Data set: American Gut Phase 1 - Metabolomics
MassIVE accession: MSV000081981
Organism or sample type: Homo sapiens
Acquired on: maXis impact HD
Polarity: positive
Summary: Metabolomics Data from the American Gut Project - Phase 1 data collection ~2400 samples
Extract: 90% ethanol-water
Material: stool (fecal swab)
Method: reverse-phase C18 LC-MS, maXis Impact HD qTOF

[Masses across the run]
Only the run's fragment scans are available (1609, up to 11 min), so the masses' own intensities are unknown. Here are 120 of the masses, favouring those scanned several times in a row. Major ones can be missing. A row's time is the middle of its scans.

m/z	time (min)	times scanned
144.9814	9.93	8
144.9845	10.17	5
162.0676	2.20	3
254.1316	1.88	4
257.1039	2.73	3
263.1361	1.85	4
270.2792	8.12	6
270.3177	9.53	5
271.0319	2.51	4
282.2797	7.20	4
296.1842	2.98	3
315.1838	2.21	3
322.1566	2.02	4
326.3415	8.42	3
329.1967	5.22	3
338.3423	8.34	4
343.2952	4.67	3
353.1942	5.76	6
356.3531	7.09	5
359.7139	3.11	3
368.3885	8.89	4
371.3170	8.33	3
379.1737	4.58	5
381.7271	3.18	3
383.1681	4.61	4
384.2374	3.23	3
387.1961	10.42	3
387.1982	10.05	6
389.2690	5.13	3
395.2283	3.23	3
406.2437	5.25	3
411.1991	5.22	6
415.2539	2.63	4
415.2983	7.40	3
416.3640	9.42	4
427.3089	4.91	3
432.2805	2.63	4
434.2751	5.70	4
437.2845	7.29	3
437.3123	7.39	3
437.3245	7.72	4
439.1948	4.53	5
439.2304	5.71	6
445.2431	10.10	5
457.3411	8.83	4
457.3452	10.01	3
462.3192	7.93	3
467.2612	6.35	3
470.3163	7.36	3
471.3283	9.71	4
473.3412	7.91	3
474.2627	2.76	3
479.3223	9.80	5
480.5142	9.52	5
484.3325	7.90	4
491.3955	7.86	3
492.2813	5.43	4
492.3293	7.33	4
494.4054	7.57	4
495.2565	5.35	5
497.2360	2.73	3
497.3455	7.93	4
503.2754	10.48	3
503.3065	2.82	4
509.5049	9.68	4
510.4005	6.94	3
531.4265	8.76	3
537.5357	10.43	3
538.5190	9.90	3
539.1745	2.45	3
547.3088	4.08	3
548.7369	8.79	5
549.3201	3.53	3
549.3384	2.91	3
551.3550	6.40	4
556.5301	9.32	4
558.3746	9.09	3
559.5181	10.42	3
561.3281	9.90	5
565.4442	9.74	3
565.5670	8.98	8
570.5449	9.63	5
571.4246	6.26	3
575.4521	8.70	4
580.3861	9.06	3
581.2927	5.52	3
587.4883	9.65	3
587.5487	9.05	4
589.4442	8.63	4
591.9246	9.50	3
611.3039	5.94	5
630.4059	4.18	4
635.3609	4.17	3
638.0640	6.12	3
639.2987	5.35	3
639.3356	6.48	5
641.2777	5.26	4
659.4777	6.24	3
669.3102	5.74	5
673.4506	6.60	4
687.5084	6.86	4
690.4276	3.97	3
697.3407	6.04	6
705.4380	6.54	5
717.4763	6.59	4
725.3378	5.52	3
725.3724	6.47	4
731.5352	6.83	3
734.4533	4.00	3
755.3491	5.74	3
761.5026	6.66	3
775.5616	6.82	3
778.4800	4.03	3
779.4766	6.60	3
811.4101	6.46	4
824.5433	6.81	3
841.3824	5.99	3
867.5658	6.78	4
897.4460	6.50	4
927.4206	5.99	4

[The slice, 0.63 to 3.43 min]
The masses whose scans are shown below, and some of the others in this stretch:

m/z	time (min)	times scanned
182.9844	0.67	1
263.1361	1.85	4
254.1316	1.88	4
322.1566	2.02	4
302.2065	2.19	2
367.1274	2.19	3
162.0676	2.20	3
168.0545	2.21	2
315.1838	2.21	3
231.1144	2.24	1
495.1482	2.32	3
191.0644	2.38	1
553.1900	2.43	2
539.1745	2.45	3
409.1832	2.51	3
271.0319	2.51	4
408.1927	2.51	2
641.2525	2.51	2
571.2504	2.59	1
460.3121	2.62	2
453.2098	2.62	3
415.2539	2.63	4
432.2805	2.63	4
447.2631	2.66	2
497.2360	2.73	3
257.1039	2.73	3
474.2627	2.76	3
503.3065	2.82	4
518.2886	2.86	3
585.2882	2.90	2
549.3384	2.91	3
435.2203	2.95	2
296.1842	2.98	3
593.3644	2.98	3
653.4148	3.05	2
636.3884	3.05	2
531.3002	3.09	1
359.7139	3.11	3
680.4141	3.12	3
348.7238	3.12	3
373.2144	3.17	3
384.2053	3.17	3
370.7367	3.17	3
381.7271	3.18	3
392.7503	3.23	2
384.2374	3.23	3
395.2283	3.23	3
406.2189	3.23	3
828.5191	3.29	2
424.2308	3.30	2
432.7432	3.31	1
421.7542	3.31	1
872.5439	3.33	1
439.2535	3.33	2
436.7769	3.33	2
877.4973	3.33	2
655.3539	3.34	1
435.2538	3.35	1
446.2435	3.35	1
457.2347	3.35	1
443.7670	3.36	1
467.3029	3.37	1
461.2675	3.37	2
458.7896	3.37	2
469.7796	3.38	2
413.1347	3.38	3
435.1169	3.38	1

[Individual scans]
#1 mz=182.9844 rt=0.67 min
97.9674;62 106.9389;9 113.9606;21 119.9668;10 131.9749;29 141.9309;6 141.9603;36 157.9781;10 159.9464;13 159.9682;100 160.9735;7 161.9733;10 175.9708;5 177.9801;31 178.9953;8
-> Likely inorganic or metal-containing ion. (p = 0.80)

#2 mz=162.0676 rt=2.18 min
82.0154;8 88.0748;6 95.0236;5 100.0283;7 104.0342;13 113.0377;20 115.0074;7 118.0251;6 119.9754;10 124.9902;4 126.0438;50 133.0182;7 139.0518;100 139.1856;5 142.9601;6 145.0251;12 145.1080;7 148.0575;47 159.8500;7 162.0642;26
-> Small ions: 95.0236 C4H3N2O+, 88.0748 C4H10NO+.

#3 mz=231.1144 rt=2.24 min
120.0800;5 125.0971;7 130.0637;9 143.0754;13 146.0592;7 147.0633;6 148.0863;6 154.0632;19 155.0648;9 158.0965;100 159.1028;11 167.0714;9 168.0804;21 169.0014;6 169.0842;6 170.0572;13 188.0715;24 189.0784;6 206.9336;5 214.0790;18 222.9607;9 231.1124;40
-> [M+H]+ of C13H14N2O2, probably Tetrahydroharman-3-carboxylic acid, CC1NC(C(=O)O)Cc2c1[nH]c1ccccc21. (p = 0.80).
Possible structures for C13H14N2O2 [M+H]+ (probability):
- Tetrahydroharman-3-carboxylic acid, CC1NC(C(=O)O)Cc2c1[nH]c1ccccc21: 0.80
- none of these: 0.20
Peak formulas, by exact mass:
- 120.0800 C8H10N+
- 146.0592 C9H8NO+ (C4H7NO lost)
- 158.0965 C11H12N+ (C2H3NO2 lost)
- 168.0804 C12H10N+ (CH5NO2 lost)
- 231.1124 precursor

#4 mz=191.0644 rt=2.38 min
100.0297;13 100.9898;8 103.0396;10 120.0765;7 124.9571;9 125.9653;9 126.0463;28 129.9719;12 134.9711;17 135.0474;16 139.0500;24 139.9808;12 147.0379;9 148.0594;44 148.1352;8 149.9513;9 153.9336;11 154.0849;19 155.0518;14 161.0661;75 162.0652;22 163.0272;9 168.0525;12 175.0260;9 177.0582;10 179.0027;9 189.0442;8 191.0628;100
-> Mass differences fit HNCO to 148.0594.

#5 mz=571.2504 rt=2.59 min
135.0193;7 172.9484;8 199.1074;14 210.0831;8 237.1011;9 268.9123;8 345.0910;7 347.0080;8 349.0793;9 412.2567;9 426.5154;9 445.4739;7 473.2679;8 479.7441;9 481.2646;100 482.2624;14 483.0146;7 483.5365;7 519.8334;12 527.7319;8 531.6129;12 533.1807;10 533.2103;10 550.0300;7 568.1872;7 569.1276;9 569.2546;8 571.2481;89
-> Best ion formula, uncertain: C29H40NaO10+. This scan alone may not settle the call.

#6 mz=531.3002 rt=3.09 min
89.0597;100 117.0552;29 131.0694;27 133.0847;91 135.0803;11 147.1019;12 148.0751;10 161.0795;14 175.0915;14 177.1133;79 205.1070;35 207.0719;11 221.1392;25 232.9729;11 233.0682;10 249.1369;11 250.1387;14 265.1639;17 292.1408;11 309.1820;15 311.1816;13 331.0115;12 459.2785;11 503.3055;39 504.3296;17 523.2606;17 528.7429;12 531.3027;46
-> Best ion formula, uncertain: C23H47O13+. (p = 0.68).
Possible structures for C23H46O13 [M+H]+ (probability):
- O=C(O)CCOCCOCCOCCOCCOCCOCCOCCOCCOCCOCCO: 0.29
- COC(=O)COCCOCCOCCOCCOCCOCCOCCOCCOCCOCCO: 0.09
- CC(OCCOCCOCCOCCOCCOCCOCCOCCOCCOCCO)C(=O)O: 0.08
- none of these: 0.54
Peak formulas, by exact mass:
- 89.0597 C4H9O2+
- 117.0552 C5H9O3+
- 131.0694 C6H11O3+
- 135.0803 C9H11O+
- 147.1019 C7H15O3+
- 161.0795 C7H13O4+
- 205.1070 C9H17O5+
- 221.1392 C10H21O5+
- 265.1639 C12H25O6+
- 459.2785 C20H43O11+ (C3H4O2 lost)
- 503.3055 C22H47O12+ (CO lost)
- 531.3027 precursor

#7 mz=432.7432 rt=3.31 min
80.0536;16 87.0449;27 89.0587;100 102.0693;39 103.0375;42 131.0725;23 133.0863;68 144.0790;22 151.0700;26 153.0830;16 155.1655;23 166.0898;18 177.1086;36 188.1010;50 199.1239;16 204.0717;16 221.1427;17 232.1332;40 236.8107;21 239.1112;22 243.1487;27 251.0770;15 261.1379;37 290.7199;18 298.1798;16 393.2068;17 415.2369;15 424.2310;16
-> Small ions: 89.0587 C4H9O2+. Possible markers: 89.0587 (polyethylene glycol unit).

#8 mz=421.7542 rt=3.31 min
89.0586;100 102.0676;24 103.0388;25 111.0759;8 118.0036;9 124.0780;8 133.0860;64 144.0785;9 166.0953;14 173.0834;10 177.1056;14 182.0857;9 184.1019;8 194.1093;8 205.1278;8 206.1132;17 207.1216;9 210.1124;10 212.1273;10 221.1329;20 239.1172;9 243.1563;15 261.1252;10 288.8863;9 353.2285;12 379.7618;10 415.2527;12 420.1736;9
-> Small ions: 103.0388 C4H7O3+, 89.0586 C4H9O2+. Possible markers: 89.0586 (polyethylene glycol unit).

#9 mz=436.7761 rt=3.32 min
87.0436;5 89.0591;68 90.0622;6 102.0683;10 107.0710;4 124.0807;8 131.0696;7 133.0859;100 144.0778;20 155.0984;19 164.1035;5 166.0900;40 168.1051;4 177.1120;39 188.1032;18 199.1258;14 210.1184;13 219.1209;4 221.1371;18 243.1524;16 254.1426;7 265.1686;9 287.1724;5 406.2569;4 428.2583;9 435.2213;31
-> Small ions: 89.0591 C4H9O2+, 87.0436 C4H7O2+. Possible markers: 89.0591 (polyethylene glycol unit).

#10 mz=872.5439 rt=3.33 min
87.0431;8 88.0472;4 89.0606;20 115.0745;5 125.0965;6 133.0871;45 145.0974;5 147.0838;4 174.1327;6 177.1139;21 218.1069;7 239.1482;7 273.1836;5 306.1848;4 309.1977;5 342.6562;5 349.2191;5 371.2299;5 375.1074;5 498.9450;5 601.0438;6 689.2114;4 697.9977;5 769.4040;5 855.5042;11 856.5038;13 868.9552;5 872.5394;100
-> Best ion formula, uncertain: C38H82NO20+.

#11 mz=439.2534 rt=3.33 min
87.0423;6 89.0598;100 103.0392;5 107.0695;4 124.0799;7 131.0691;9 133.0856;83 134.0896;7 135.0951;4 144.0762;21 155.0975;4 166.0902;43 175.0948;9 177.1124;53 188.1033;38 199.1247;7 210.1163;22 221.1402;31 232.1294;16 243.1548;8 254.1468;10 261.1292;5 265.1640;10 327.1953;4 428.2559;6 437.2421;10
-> Best ion formula, uncertain: C20H39O10+. Another ion of the same compound would help confirm this. (p = 0.73).
Peak formulas, by exact mass:
- 89.0598 C4H9O2+
- 103.0392 C4H7O3+
- 107.0695 C4H11O3+
- 131.0691 C6H11O3+
- 177.1124 C8H17O4+
- 265.1640 C12H25O6+

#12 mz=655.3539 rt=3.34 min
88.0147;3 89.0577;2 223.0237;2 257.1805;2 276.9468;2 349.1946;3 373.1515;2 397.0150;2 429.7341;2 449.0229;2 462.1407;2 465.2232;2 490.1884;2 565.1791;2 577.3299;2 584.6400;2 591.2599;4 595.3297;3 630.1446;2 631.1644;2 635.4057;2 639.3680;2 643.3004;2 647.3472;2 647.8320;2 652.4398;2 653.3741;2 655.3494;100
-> Best ion formula, uncertain: C28H56NaO15+. Another ion of the same compound would help confirm this.

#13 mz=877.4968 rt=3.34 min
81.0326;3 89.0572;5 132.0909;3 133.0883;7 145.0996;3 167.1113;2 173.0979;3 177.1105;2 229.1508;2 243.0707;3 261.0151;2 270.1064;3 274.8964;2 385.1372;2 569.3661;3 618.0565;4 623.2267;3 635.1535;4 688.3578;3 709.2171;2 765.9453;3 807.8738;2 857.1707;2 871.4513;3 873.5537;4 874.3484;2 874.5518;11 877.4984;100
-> Best ion formula, uncertain: C38H78NaO20+. Another ion of the same compound would help confirm this.

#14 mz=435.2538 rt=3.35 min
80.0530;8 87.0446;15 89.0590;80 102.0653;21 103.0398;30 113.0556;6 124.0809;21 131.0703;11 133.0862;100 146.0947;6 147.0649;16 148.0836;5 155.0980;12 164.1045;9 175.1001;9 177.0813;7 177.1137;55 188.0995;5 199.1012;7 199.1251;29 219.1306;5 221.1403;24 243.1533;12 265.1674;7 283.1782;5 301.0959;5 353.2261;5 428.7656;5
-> Small ions: 131.0703 C6H11O3+, 103.0398 C4H7O3+, 102.0653 C3H8N3O+, 89.0590 C4H9O2+, 87.0446 C4H7O2+. Possible markers: 89.0590 (polyethylene glycol unit).

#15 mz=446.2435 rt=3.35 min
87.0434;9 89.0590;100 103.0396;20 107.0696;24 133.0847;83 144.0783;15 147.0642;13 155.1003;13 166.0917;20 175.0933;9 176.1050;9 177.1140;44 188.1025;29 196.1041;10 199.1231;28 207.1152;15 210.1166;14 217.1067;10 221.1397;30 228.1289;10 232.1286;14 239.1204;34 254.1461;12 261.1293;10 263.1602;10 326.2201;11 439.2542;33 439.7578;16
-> Probably not a sample metabolite as such: magnesium adduct ion, MgC14H38N4O10+. (p = 0.69)

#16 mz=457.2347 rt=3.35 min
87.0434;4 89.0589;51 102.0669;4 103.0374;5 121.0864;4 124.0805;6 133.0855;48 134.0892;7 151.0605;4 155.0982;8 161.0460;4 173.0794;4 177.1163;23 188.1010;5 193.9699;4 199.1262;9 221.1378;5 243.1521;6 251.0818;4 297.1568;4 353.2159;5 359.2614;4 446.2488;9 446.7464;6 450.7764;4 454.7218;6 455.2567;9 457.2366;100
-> Small ions: 121.0864 C5H13O3+, 89.0589 C4H9O2+, 87.0434 C4H7O2+. Possible markers: 89.0589 (polyethylene glycol unit).

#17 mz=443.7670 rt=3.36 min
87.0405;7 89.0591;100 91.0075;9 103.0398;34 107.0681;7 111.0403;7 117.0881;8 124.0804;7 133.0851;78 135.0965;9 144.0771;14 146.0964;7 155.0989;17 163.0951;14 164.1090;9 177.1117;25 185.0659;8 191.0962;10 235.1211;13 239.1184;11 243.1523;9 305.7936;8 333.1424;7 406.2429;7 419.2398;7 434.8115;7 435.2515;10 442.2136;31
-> Small ions: 146.0964 C10H12N+, 89.0591 C4H9O2+. Possible markers: 89.0591 (polyethylene glycol unit).

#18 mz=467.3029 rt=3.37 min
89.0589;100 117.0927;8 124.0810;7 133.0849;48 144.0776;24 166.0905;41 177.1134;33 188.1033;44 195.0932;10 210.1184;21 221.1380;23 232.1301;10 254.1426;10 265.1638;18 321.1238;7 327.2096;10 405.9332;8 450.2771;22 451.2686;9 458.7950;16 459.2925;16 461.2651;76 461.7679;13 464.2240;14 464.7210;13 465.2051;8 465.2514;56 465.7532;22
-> Best ion formula, uncertain: C26H43O7+. This scan alone may not settle the call.

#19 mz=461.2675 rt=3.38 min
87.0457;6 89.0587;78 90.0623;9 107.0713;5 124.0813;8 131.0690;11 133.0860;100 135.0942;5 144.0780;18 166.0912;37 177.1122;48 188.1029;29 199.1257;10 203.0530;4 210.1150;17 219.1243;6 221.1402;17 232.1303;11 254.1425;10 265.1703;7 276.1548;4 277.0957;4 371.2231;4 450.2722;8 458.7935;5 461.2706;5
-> Small ions: 89.0587 C4H9O2+. Possible markers: 89.0587 (polyethylene glycol unit). Ranked ion formulas (unconfirmed): C22H41N2O6S+, score 0.09.

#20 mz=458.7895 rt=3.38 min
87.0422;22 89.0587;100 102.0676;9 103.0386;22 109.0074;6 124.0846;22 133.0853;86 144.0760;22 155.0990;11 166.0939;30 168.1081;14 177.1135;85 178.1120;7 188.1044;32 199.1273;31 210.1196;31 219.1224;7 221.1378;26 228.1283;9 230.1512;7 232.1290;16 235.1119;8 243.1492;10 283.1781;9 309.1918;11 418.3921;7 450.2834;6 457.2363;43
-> Small ions: 144.0760 C5H10N3O2+, 103.0386 C4H7O3+, 89.0587 C4H9O2+. Possible markers: 89.0587 (polyethylene glycol unit).

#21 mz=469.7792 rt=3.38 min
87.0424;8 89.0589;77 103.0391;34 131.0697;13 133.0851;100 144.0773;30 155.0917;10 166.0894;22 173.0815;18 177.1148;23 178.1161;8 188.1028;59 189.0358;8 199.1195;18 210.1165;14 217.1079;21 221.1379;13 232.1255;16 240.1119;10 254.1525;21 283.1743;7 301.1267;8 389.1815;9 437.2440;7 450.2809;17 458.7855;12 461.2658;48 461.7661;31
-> Small ions: 155.0917 C6H11N4O+, 103.0391 C4H7O3+, 89.0589 C4H9O2+. Possible markers: 89.0589 (polyethylene glycol unit).

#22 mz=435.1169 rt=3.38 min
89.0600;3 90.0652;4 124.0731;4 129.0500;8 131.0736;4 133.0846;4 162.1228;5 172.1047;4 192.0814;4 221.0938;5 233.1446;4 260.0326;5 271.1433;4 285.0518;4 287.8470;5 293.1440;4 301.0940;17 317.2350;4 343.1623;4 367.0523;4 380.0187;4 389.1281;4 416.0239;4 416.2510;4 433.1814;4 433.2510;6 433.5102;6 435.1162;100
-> Composition C21H20N2NaO7+; not identified further. Another ion of the same compound would help confirm this.

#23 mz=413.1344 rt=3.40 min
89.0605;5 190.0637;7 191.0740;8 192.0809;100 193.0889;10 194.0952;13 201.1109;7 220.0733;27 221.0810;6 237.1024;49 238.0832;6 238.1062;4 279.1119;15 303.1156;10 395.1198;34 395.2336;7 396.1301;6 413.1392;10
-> Tentatively carbamazepine N-glucuronide, O=C(O)C1OC(NC(=O)N2c3ccccc3C=Cc3ccccc32)C(O)C(O)C1O (C21H20N2O7, [M+H]+). (p = 0.52).
Possible structures for C21H20N2O7 [M+H]+ (probability):
- carbamazepine N-glucuronide, O=C(O)C1OC(NC(=O)N2c3ccccc3C=Cc3ccccc32)C(O)C(O)C1O: 0.52
- O=C(O)C1OC(O)C(NC(=O)N2c3ccccc3C=Cc3ccccc32)C(O)C1O (in silico): 0.03
- none of these: 0.45
Peak formulas, by exact mass:
- 89.0605 C4H9O2+
- 190.0637 C14H8N+
- 192.0809 C14H10N+
- 194.0952 C14H12N+
- 220.0733 C12H12O4+•
- 221.0810 C12H13O4+
- 237.1024 C15H13N2O+
- 279.1119 C17H15N2O2+

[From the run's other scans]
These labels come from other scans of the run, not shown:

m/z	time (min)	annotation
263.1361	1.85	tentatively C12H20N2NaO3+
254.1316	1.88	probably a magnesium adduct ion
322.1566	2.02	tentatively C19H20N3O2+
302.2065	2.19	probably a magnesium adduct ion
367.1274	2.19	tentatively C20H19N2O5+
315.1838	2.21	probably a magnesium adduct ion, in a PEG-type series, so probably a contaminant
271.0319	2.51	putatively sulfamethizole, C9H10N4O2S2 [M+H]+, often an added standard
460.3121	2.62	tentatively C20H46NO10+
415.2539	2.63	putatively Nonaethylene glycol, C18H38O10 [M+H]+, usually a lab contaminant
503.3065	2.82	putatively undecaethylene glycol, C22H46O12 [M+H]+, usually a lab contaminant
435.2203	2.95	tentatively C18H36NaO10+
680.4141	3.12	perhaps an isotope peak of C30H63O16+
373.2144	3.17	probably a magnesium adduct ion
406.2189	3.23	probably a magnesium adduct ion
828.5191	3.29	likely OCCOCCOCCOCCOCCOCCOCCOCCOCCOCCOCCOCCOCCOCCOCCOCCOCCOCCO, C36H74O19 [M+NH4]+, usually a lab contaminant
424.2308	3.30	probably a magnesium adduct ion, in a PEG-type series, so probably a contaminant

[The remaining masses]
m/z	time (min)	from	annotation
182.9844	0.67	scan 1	probably an inorganic or metal-containing ion
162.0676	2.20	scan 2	unknown
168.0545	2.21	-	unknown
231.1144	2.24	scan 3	likely Tetrahydroharman-3-carboxylic acid, C13H14N2O2 [M+H]+
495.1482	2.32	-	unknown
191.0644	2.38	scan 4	unknown
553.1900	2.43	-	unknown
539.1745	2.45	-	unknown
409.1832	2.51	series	likely a PEG-type polymer or detergent, in a series 44.026 Da apart in neutral mass
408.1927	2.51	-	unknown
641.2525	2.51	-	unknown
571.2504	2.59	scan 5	tentatively C29H40NaO10+
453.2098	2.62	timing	probably [M+K]+ of the molecule that gives 415.2539 (putatively Nonaethylene glycol), usually a lab contaminant
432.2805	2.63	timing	probably [M+NH4]+ of the molecule that gives 415.2539 (putatively Nonaethylene glycol), usually a lab contaminant
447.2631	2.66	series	likely a PEG-type polymer or detergent, in a series 44.026 Da apart in neutral mass
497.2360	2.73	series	likely a PEG-type polymer or detergent, in a series 44.026 Da apart in neutral mass
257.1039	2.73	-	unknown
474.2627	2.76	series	likely a PEG-type polymer or detergent, in a series 44.026 Da apart in neutral mass
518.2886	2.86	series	likely a PEG-type polymer or detergent, in a series 44.026 Da apart in neutral mass
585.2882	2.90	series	likely a PEG-type polymer or detergent, in a series 44.026 Da apart in neutral mass
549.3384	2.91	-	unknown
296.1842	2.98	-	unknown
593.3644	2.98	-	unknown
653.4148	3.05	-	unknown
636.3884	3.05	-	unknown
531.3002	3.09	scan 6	tentatively C23H47O13+
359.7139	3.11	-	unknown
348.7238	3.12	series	likely a PEG-type polymer or detergent, in a series 44.026 Da apart in neutral mass
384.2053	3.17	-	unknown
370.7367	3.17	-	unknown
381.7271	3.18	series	likely a PEG-type polymer or detergent, in a series 44.026 Da apart in neutral mass
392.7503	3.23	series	likely a PEG-type polymer or detergent, in a series 44.026 Da apart in neutral mass
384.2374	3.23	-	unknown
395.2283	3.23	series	likely a PEG-type polymer or detergent, in a series 44.026 Da apart in neutral mass
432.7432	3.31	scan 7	unknown
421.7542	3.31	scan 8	unknown
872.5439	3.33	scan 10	tentatively C38H82NO20+
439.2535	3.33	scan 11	tentatively C20H39O10+, in a PEG-type series, so probably a contaminant
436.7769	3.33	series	likely a PEG-type polymer or detergent, in a series 44.026 Da apart in neutral mass
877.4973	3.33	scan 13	tentatively C38H78NaO20+
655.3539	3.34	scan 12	tentatively C28H56NaO15+
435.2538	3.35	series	likely a PEG-type polymer or detergent, in a series 44.026 Da apart in neutral mass
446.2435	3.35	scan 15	probably a magnesium adduct ion, in a PEG-type series, so probably a contaminant
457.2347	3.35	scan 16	unknown
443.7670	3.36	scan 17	unknown
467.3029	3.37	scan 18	tentatively C26H43O7+
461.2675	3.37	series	likely a PEG-type polymer or detergent, in a series 44.026 Da apart in neutral mass
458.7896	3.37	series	likely a PEG-type polymer or detergent, in a series 44.026 Da apart in neutral mass
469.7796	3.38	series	likely a PEG-type polymer or detergent, in a series 44.026 Da apart in neutral mass
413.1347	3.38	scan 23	tentatively carbamazepine N-glucuronide, C21H20N2O7 [M+H]+
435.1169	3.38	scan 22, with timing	probably [M+Na]+ of the molecule that gives 413.1347 (tentatively carbamazepine N-glucuronide)

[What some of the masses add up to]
- At 2.63 min, 3 masses probably come from one molecule, putatively Nonaethylene glycol (C18H38O10), usually a lab contaminant: 415.2539 [M+H]+, 432.2805 [M+NH4]+ and 453.2098 [M+K]+.
- At 3.38 min, 2 masses probably come from one molecule, tentatively carbamazepine N-glucuronide (C21H20N2O7): 413.1347 [M+H]+ and 435.1169 [M+Na]+.